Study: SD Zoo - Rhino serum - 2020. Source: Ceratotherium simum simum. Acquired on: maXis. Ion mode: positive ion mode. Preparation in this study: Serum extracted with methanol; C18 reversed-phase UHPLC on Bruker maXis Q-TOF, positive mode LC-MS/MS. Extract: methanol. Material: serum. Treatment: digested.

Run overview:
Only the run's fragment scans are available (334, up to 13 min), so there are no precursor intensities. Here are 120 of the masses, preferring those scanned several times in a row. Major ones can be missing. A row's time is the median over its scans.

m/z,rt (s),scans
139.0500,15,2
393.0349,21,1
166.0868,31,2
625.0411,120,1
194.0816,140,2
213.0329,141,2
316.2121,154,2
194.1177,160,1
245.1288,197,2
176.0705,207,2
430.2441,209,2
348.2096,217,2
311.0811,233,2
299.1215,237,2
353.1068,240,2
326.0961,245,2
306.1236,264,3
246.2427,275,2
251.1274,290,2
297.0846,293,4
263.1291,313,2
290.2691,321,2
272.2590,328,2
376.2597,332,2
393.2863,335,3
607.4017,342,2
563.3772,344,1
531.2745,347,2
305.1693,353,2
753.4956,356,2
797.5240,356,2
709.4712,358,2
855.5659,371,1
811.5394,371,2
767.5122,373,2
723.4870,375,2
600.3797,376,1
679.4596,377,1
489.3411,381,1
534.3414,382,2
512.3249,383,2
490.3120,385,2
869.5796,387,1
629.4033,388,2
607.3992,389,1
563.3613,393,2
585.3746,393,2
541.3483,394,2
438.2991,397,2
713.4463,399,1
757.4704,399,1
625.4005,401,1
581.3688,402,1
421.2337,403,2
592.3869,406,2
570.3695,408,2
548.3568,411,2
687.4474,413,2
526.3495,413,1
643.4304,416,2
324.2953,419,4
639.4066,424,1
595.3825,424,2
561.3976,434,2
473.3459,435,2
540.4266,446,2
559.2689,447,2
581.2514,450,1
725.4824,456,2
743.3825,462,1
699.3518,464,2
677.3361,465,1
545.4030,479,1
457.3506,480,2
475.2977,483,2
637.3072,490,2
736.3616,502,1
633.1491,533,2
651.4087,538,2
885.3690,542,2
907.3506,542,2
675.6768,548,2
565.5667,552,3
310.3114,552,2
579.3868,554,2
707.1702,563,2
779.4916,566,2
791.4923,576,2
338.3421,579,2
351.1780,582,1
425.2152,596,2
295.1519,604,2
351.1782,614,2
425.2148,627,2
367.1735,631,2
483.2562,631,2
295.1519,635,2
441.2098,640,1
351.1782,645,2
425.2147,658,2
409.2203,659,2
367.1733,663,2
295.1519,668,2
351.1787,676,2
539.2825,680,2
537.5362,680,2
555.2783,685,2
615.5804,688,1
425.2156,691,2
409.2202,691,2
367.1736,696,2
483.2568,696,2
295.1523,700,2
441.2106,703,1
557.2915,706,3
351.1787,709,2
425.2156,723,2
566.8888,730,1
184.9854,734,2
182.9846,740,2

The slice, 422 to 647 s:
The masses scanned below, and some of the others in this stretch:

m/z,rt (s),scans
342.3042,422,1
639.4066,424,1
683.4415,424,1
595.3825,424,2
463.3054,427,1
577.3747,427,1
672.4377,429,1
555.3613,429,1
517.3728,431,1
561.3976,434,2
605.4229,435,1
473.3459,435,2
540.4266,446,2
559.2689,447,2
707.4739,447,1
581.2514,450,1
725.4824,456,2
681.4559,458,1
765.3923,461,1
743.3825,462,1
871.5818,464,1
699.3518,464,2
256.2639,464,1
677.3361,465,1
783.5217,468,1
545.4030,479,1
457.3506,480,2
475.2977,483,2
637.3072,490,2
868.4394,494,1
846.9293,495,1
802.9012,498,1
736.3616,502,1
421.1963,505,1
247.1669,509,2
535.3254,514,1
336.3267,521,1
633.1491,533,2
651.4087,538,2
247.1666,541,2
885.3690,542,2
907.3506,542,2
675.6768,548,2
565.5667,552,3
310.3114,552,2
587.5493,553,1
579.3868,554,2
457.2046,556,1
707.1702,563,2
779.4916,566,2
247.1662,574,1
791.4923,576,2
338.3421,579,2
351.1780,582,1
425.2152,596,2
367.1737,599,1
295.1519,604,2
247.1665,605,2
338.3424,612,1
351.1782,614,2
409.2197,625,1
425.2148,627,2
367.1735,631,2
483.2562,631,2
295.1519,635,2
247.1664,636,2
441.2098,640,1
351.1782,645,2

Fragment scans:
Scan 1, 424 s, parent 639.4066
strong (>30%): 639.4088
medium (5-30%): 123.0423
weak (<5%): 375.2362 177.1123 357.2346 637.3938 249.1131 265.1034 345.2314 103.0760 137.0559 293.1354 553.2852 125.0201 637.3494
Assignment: Best ion formula, uncertain: C33H60NaO10+. This scan alone may not settle the call.
Peak assignments: m/z 103.0760 C5H11O2+ | m/z 123.0423 C5H8NaO2+ | m/z 125.0201 C4H6NaO3+ | m/z 137.0559 C6H10NaO2+ | m/z 177.1123 C8H17O4+ | m/z 265.1034 C12H18NaO5+ | m/z 293.1354 C14H22NaO5+ | m/z 375.2362 C19H35O7+ | m/z 639.4088 C33H60NaO10+ precursor

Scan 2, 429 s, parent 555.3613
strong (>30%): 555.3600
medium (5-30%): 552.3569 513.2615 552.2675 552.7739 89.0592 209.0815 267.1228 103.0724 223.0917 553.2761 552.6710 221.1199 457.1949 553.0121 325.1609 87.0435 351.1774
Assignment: Small ions: 89.0592 C4H9O2+, 87.0435 C4H7O2+. Often a marker: 89.0592 (polyethylene glycol unit); isomers are possible. No confident formula. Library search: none.

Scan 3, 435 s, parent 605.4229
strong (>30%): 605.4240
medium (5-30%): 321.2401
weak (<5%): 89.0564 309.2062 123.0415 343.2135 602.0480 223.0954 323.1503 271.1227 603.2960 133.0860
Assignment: [M+Na]+ of C30H62O10; a weak lead is Polidocanol, CCCCCCCCCCCCOCCOCCOCCOCCOCCOCCOCCOCCOCCO or something close to it.
Peak assignments: m/z 133.0860 C6H13O3+ | m/z 223.0954 C12H15O4+ | m/z 309.2062 C18H29O4+ | m/z 605.4240 C30H62NaO10+ precursor

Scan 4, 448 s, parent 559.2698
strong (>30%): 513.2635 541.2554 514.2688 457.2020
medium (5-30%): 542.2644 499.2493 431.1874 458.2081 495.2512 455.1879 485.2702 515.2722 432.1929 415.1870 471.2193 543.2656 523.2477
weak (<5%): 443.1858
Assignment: Best ion formula, uncertain: C34H39O7+.
Peak assignments: m/z 443.1858 C28H27O5+ | m/z 495.2512 C33H35O4+ | m/z 513.2635 C33H37O5+ | m/z 523.2477 C34H35O5+ | m/z 541.2554 C34H37O6+ | m/z 542.2644 C34H38O6+•
Ranked candidates for C34H38O7 [M+H]+: CC1(C)CCCC2(C)C3=CC(=O)C(=O)C(=C4C(=O)C5C(C)(C)CCCC5(C)c5cc(O)c(O)cc54)C3=C(O)C(O)=C12, p=22% | CC(=O)C1=C(O)C2(O)C(=O)C3=C(O)c4c(O)ccc(-c5ccc(C(C)C)cc5)c4CC3(C)CC2(C)C(C(C)C)C1=O, p=6% | not listed, p=72%

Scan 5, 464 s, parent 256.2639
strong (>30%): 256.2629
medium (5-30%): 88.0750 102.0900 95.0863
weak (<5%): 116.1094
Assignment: Ion formula C16H34NO+; adduct and structure open. This scan alone may not settle the call.

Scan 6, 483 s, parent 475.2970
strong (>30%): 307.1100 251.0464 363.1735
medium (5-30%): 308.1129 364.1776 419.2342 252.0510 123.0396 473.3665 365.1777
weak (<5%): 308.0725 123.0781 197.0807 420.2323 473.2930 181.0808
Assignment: Ion C28H44O4P+, likely [M+H]+ of C28H43O4P; structure open.

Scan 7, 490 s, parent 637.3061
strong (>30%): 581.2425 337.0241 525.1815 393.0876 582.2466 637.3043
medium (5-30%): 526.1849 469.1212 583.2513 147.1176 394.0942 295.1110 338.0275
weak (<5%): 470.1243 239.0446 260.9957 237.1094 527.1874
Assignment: Best ion formula, uncertain: C33H51O8P2+.
Peak assignments: m/z 295.1110 C22H15O+ | m/z 581.2425 C29H43O8P2+ | m/z 637.3043 C33H51O8P2+ precursor
Ranked candidates for C33H50O8P2 [M+H]+: CC(C)(C)c1ccc(OP2(=O)OCC3(CO2)COP(=O)(Oc2ccc(C(C)(C)C)cc2C(C)(C)C)OC3)c(C(C)(C)C)c1, p=47% | not listed, p=53%

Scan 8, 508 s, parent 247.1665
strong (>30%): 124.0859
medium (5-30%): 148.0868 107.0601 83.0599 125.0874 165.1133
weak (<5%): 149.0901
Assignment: Best ion formula, uncertain: C12H19N6+.
Peak assignments: m/z 83.0599 C4H7N2+ | m/z 107.0601 C6H7N2+ | m/z 124.0859 C6H10N3+ | m/z 148.0868 C8H10N3+ | m/z 165.1133 C8H13N4+

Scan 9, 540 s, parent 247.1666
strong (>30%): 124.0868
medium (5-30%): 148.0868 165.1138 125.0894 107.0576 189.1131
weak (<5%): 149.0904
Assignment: Best ion formula, uncertain: C12H19N6+.
Peak assignments: m/z 124.0868 C6H10N3+ | m/z 148.0868 C8H10N3+ | m/z 165.1138 C8H13N4+ | m/z 189.1131 C10H13N4+

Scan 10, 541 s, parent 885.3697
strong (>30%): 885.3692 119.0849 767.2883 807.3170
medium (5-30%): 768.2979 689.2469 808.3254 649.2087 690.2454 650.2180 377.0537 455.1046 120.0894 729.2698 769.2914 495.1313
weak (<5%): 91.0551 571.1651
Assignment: [M+H]+ of C53H58O8P2; best candidate, uncertain: CC(C)(c1ccccc1)c1ccc(OP2(=O)OCC3(CO2)COP(=O)(Oc2ccc(C(C)(C)c4ccccc4)cc2C(C)(C)c2ccccc2)OC3)c(C(C)(C)c2ccccc2)c1.
Peak assignments: m/z 119.0849 C9H11+ | m/z 377.0537 C14H19O8P2+ | m/z 495.1313 C23H29O8P2+ | m/z 649.2087 C35H39O8P2+ | m/z 729.2698 C41H47O8P2+ | m/z 807.3170 C47H53O8P2+ | m/z 808.3254 C47H54O8P2+• | m/z 885.3692 C53H59O8P2+ precursor
Ranked candidates for C53H58O8P2 [M+H]+: CC(C)(c1ccccc1)c1ccc(OP2(=O)OCC3(CO2)COP(=O)(Oc2ccc(C(C)(C)c4ccccc4)cc2C(C)(C)c2ccccc2)OC3)c(C(C)(C)c2ccccc2)c1, p=55% | not listed, p=45%

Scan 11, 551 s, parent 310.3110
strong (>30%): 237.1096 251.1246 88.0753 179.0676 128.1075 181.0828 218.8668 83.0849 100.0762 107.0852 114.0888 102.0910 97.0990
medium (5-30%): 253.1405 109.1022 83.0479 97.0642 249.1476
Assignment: Best ion formula, uncertain: C20H40NO+. This scan alone may not settle the call. Much of the strong signal is not assigned to this ion.

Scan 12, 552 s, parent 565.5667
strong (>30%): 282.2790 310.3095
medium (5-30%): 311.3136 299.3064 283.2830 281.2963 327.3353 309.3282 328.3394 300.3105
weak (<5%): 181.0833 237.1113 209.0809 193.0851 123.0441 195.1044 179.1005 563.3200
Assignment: Likely N-[2-(hexadecanoylamino)ethyl]octadecanamide, CCCCCCCCCCCCCCCCCC(=O)NCCNC(=O)CCCCCCCCCCCCCCC or a close isomer (C36H72N2O2, [M+H]+). Likely class: Fatty Acyls. This scan alone may not settle the call.
Peak assignments: m/z 282.2790 C18H36NO+ | m/z 310.3095 C20H40NO+ | m/z 327.3353 C20H43N2O+

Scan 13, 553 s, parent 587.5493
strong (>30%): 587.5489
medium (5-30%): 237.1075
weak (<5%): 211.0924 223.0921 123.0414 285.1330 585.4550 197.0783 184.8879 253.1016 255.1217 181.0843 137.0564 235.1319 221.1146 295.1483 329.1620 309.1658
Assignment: Appears at about the same time as scan 12, and the two masses fit one molecule, C36H72N2O2, as [M+H]+ there and [M+Na]+ here. That would make the ion C36H72N2NaO2+.

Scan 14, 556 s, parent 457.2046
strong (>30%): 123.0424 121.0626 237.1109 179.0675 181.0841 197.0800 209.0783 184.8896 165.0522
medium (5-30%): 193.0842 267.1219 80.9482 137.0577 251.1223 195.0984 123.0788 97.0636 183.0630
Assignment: Ion C20H34NaO10+, likely [M+Na]+ of C20H34O10; structure open.
Peak assignments: m/z 97.0636 C6H9O+ | m/z 121.0626 C6H10NaO+ | m/z 137.0577 C6H10NaO2+ | m/z 165.0522 C7H10NaO3+ | m/z 179.0675 C8H12NaO3+ | m/z 183.0630 C7H12NaO4+ | m/z 195.0984 C9H16NaO3+ | m/z 197.0800 C10H13O4+ | m/z 209.0783 C9H14NaO4+ | m/z 237.1109 C13H17O4+ | m/z 267.1219 C14H19O5+

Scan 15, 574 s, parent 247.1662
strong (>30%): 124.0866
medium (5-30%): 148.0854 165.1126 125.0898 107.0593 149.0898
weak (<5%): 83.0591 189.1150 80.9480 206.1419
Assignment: Best ion formula, uncertain: C12H19N6+. This spectrum alone may not be enough to confirm it.
Peak assignments: m/z 107.0593 C6H7N2+ | m/z 124.0866 C6H10N3+ | m/z 165.1126 C8H13N4+

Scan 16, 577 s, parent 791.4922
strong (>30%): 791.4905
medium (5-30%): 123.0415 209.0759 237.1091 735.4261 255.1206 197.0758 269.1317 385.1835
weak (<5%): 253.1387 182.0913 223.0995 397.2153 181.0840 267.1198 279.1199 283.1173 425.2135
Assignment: Best ion formula, uncertain: C42H72NaO12+.
Peak assignments: m/z 123.0415 C5H8NaO2+ | m/z 181.0840 C8H14NaO3+ | m/z 237.1091 C11H18NaO4+ | m/z 255.1206 C11H20NaO5+ | m/z 267.1198 C12H20NaO5+ | m/z 269.1317 C21H17+ | m/z 279.1199 C13H20NaO5+ | m/z 283.1173 C14H19O6+ | m/z 397.2153 C28H29O2+ | m/z 425.2135 C20H34NaO8+ | m/z 735.4261 C38H64NaO12+ | m/z 791.4905 C42H72NaO12+ precursor

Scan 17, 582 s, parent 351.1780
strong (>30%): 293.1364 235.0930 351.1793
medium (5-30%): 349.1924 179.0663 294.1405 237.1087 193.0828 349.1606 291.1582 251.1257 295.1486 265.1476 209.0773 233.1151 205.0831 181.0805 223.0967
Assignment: Tentative formulas, best first: C17H28NaO6+, score 0.08. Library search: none.

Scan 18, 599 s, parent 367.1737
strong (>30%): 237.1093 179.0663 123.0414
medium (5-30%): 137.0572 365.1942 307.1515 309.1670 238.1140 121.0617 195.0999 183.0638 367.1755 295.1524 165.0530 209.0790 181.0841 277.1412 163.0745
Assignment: Ion C17H28NaO7+, likely [M+Na]+ of C17H28O7; structure open. This scan alone may not settle the call.
Peak assignments: m/z 121.0617 C6H10NaO+ | m/z 123.0414 C5H8NaO2+ | m/z 137.0572 C6H10NaO2+ | m/z 163.0745 C10H11O2+ | m/z 183.0638 C9H11O4+ | m/z 237.1093 C11H18NaO4+ | m/z 277.1412 C14H22NaO4+ | m/z 295.1524 C16H23O5+ | m/z 307.1515 C15H24NaO5+ | m/z 309.1670 C15H26NaO5+ | m/z 367.1755 C17H28NaO7+ precursor

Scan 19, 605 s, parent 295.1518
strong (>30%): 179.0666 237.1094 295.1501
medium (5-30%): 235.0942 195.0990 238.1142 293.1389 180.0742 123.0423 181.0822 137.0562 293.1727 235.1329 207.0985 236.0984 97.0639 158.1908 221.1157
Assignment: Best ion formula, uncertain: C14H24NaO5+.
Peak assignments: m/z 97.0639 C6H9O+ | m/z 137.0562 C6H10NaO2+ | m/z 179.0666 C8H12NaO3+ | m/z 181.0822 C8H14NaO3+ | m/z 195.0990 C9H16NaO3+ | m/z 207.0985 C10H16NaO3+ | m/z 221.1157 C13H17O3+ | m/z 235.0942 C11H16NaO4+ | m/z 235.1329 C14H19O3+ | m/z 237.1094 C11H18NaO4+ | m/z 295.1501 C14H24NaO5+ precursor
Ranked candidates for C14H24O5 [M+Na]+: 1,2-bis[(4S)-2,2-dimethyl-1,3-dioxolan-4-yl]but-3-en-2-ol, C=CC(O)(CC1COC(C)(C)O1)C1COC(C)(C)O1, p=16% | not listed, p=84%

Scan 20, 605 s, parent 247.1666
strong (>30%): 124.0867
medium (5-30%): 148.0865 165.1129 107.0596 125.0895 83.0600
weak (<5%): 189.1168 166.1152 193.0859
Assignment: Best ion formula, uncertain: C12H19N6+.
Peak assignments: m/z 83.0600 C4H7N2+ | m/z 107.0596 C6H7N2+ | m/z 124.0867 C6H10N3+ | m/z 148.0865 C8H10N3+ | m/z 165.1129 C8H13N4+

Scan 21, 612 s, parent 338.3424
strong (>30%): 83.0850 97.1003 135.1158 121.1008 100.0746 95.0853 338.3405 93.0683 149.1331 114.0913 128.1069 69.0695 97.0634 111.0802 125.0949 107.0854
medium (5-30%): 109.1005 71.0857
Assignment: Ion C22H44NO+, likely [M+H]+ of C22H43NO; structure open. Likely class: Fatty Acyls.
Peak assignments: m/z 69.0695 C5H9+ | m/z 71.0857 C5H11+ | m/z 83.0850 C6H11+ | m/z 95.0853 C7H11+ | m/z 97.1003 C7H13+ | m/z 100.0746 C5H10NO+ | m/z 107.0854 C8H11+ | m/z 109.1005 C8H13+ | m/z 111.0802 C7H11O+ | m/z 114.0913 C6H12NO+ | m/z 121.1008 C9H13+ | m/z 125.0949 C8H13O+ | m/z 128.1069 C7H14NO+ | m/z 135.1158 C10H15+ | m/z 338.3405 C22H44NO+ precursor

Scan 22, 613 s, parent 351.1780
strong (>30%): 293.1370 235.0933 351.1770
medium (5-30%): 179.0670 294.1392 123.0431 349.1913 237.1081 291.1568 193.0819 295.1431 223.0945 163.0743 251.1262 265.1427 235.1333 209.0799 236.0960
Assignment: Ion C17H28NaO6+, likely [M+Na]+ of C17H28O6; structure open.
Peak assignments: m/z 123.0431 C7H7O2+ | m/z 163.0743 C10H11O2+ | m/z 179.0670 C8H12NaO3+ | m/z 209.0799 C11H13O4+ | m/z 223.0945 C10H16NaO4+ | m/z 235.0933 C11H16NaO4+ | m/z 235.1333 C14H19O3+ | m/z 237.1081 C11H18NaO4+ | m/z 251.1262 C14H19O4+ | m/z 265.1427 C15H21O4+ | m/z 291.1568 C15H24NaO4+ | m/z 351.1770 C17H28NaO6+ precursor

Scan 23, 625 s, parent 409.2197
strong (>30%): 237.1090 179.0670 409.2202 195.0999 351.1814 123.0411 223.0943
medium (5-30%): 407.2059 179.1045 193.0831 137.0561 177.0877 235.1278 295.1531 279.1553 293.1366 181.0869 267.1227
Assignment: Best ion formula, uncertain: C20H34NaO7+.
Peak assignments: m/z 123.0411 C5H8NaO2+ | m/z 137.0561 C6H10NaO2+ | m/z 177.0877 C9H14NaO2+ | m/z 179.0670 C8H12NaO3+ | m/z 179.1045 C9H16NaO2+ | m/z 193.0831 C9H14NaO3+ | m/z 223.0943 C10H16NaO4+ | m/z 237.1090 C11H18NaO4+ | m/z 267.1227 C14H19O5+ | m/z 279.1553 C14H24NaO4+ | m/z 295.1531 C16H23O5+ | m/z 409.2202 C20H34NaO7+ precursor

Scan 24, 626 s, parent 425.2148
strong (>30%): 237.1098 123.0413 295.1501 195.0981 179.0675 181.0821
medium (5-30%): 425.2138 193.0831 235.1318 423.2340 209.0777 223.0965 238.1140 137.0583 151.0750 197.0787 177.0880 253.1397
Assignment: Ion C20H34NaO8+, likely [M+Na]+ of C20H34O8; structure open.
Peak assignments: m/z 123.0413 C5H8NaO2+ | m/z 151.0750 C9H11O2+ | m/z 177.0880 C9H14NaO2+ | m/z 179.0675 C8H12NaO3+ | m/z 181.0821 C8H14NaO3+ | m/z 193.0831 C9H14NaO3+ | m/z 195.0981 C9H16NaO3+ | m/z 197.0787 C8H14NaO4+ | m/z 209.0777 C9H14NaO4+ | m/z 223.0965 C12H15O4+ | m/z 235.1318 C14H19O3+ | m/z 237.1098 C11H18NaO4+ | m/z 253.1397 C12H22NaO4+ | m/z 295.1501 C14H24NaO5+ | m/z 425.2138 C20H34NaO8+ precursor

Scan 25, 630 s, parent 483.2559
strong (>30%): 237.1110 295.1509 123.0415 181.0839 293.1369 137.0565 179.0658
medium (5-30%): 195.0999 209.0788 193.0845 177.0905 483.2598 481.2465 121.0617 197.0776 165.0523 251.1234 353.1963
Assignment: No confident formula. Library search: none.

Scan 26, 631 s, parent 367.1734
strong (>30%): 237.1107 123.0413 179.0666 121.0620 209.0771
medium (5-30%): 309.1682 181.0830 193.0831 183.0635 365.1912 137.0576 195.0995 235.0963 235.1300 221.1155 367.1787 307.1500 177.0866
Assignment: Ion C17H28NaO7+, likely [M+Na]+ of C17H28O7; structure open. This scan alone may not settle the call.
Peak assignments: m/z 121.0620 C6H10NaO+ | m/z 123.0413 C5H8NaO2+ | m/z 137.0576 C6H10NaO2+ | m/z 179.0666 C8H12NaO3+ | m/z 181.0830 C8H14NaO3+ | m/z 193.0831 C9H14NaO3+ | m/z 195.0995 C9H16NaO3+ | m/z 209.0771 C9H14NaO4+ | m/z 235.1300 C12H20NaO3+ | m/z 237.1107 C13H17O4+ | m/z 307.1500 C15H24NaO5+ | m/z 309.1682 C17H25O5+

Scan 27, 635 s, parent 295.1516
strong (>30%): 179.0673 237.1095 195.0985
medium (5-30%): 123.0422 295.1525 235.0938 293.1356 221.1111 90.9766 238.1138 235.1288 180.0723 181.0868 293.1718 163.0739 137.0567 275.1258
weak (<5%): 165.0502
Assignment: Best ion formula, uncertain: C14H24NaO5+.
Peak assignments: m/z 123.0422 C5H8NaO2+ | m/z 137.0567 C6H10NaO2+ | m/z 179.0673 C8H12NaO3+ | m/z 195.0985 C9H16NaO3+ | m/z 235.0938 C11H16NaO4+ | m/z 235.1288 C12H20NaO3+ | m/z 237.1095 C11H18NaO4+ | m/z 295.1525 C14H24NaO5+ precursor
Ranked candidates for C14H24O5 [M+Na]+: 1,2-bis[(4S)-2,2-dimethyl-1,3-dioxolan-4-yl]but-3-en-2-ol, C=CC(O)(CC1COC(C)(C)O1)C1COC(C)(C)O1, p=16% | not listed, p=84%

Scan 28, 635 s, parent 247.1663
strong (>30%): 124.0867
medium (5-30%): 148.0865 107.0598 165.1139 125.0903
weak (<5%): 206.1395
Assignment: Best ion formula, uncertain: C12H19N6+.
Peak assignments: m/z 107.0598 C6H7N2+ | m/z 124.0867 C6H10N3+ | m/z 148.0865 C8H10N3+ | m/z 165.1139 C8H13N4+

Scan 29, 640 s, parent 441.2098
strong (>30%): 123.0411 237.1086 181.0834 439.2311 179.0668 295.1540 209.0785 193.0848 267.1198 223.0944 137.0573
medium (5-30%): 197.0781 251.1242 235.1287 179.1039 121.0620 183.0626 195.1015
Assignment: Ion C20H34NaO9+, likely [M+Na]+ of C20H34O9; structure open. This scan alone may not settle the call.
Peak assignments: m/z 121.0620 C6H10NaO+ | m/z 123.0411 C5H8NaO2+ | m/z 137.0573 C6H10NaO2+ | m/z 179.0668 C8H12NaO3+ | m/z 179.1039 C9H16NaO2+ | m/z 181.0834 C8H14NaO3+ | m/z 183.0626 C7H12NaO4+ | m/z 193.0848 C11H13O3+ | m/z 195.1015 C11H15O3+ | m/z 197.0781 C8H14NaO4+ | m/z 209.0785 C9H14NaO4+ | m/z 223.0944 C10H16NaO4+ | m/z 235.1287 C12H20NaO3+ | m/z 237.1086 C11H18NaO4+ | m/z 251.1242 C12H20NaO4+ | m/z 267.1198 C12H20NaO5+ | m/z 295.1540 C16H23O5+

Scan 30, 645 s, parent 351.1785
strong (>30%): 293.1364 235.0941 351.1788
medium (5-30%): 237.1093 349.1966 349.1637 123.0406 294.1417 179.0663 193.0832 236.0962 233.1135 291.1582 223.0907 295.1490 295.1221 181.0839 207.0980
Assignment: Ion C17H28NaO6+, likely [M+Na]+ of C17H28O6; structure open.

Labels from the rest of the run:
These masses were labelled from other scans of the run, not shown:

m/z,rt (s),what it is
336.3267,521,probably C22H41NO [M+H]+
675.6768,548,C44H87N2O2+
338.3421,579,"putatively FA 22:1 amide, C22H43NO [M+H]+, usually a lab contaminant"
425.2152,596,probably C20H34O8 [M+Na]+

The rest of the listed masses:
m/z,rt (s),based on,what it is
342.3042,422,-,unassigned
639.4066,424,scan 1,tentatively C33H60NaO10+
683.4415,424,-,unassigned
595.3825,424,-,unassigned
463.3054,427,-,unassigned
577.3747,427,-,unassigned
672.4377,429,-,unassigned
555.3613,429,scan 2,unassigned
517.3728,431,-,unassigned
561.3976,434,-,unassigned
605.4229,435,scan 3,"tentatively Polidocanol or an isomer, C30H62O10 [M+Na]+, usually a lab contaminant"
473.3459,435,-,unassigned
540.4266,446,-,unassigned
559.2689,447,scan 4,tentatively C34H39O7+
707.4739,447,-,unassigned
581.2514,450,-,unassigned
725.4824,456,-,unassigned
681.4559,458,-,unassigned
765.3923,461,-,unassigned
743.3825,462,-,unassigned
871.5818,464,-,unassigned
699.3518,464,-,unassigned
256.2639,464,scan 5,probably C16H34NO+
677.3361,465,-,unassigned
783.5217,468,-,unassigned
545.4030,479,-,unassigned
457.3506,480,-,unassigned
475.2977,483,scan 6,probably C28H43O4P [M+H]+
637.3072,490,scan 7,tentatively C33H51O8P2+
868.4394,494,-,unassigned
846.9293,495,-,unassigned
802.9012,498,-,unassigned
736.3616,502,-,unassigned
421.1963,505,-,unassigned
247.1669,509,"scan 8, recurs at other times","tentatively C12H19N6+ (perhaps background, or a peak's tail)"
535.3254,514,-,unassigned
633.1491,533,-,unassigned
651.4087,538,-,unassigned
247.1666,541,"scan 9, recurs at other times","tentatively C12H19N6+ (perhaps background, or a peak's tail)"
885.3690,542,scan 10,"tentatively CC(C)(c1ccccc1)c1ccc(OP2(=O)OCC3(CO2)COP(=O)(Oc2ccc(C(C)(C)c4ccccc4)cc2C(C)(C)c2ccccc2)OC3)c(C(C)(C)c2ccccc2)c1, C53H58O8P2 [M+H]+, usually a lab contaminant"
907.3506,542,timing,"probably [M+Na]+ of the molecule that gives 885.3690 (C53H58O8P2), usually a lab contaminant"
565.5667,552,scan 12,"likely N-[2-(hexadecanoylamino)ethyl]octadecanamide or an isomer, C36H72N2O2 [M+H]+, usually a lab contaminant"
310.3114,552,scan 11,tentatively C20H40NO+ (the spectrum may be mixed)
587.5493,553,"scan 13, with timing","probably [M+Na]+ of the molecule that gives 565.5667 (likely N-[2-(hexadecanoylamino)ethyl]octadecanamide or an isomer), usually a lab contaminant"
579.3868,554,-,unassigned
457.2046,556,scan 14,probably C20H34O10 [M+Na]+
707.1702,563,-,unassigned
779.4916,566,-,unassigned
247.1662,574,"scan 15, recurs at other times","tentatively C12H19N6+ (perhaps background, or a peak's tail)"
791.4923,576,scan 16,tentatively C42H72NaO12+
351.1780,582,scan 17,unassigned
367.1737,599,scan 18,probably C17H28O7 [M+Na]+
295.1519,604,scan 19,tentatively C14H24NaO5+
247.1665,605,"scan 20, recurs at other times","tentatively C12H19N6+ (perhaps background, or a peak's tail)"
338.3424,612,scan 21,probably C22H43NO [M+H]+
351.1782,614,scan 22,probably C17H28O6 [M+Na]+
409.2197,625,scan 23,tentatively C20H34NaO7+
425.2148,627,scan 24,probably C20H34O8 [M+Na]+
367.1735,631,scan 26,probably C17H28O7 [M+Na]+
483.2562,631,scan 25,unassigned
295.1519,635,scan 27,tentatively C14H24NaO5+
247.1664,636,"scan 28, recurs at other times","tentatively C12H19N6+ (perhaps background, or a peak's tail)"
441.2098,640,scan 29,probably C20H34O9 [M+Na]+
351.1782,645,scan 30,probably C17H28O6 [M+Na]+

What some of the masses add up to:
- At 542 s, 2 masses probably come from one molecule, tentatively CC(C)(c1ccccc1)c1ccc(OP2(=O)OCC3(CO2)COP(=O)(Oc2ccc(C(C)(C)c4ccccc4)cc2C(C)(C)c2ccccc2)OC3)c(C(C)(C)c2ccccc2)c1 (C53H58O8P2), usually a lab contaminant: 885.3690 [M+H]+ and 907.3506 [M+Na]+.
- At 552 s, 2 masses probably come from one molecule, likely N-[2-(hexadecanoylamino)ethyl]octadecanamide or an isomer (C36H72N2O2), usually a lab contaminant: 565.5667 [M+H]+ and 587.5493 [M+Na]+.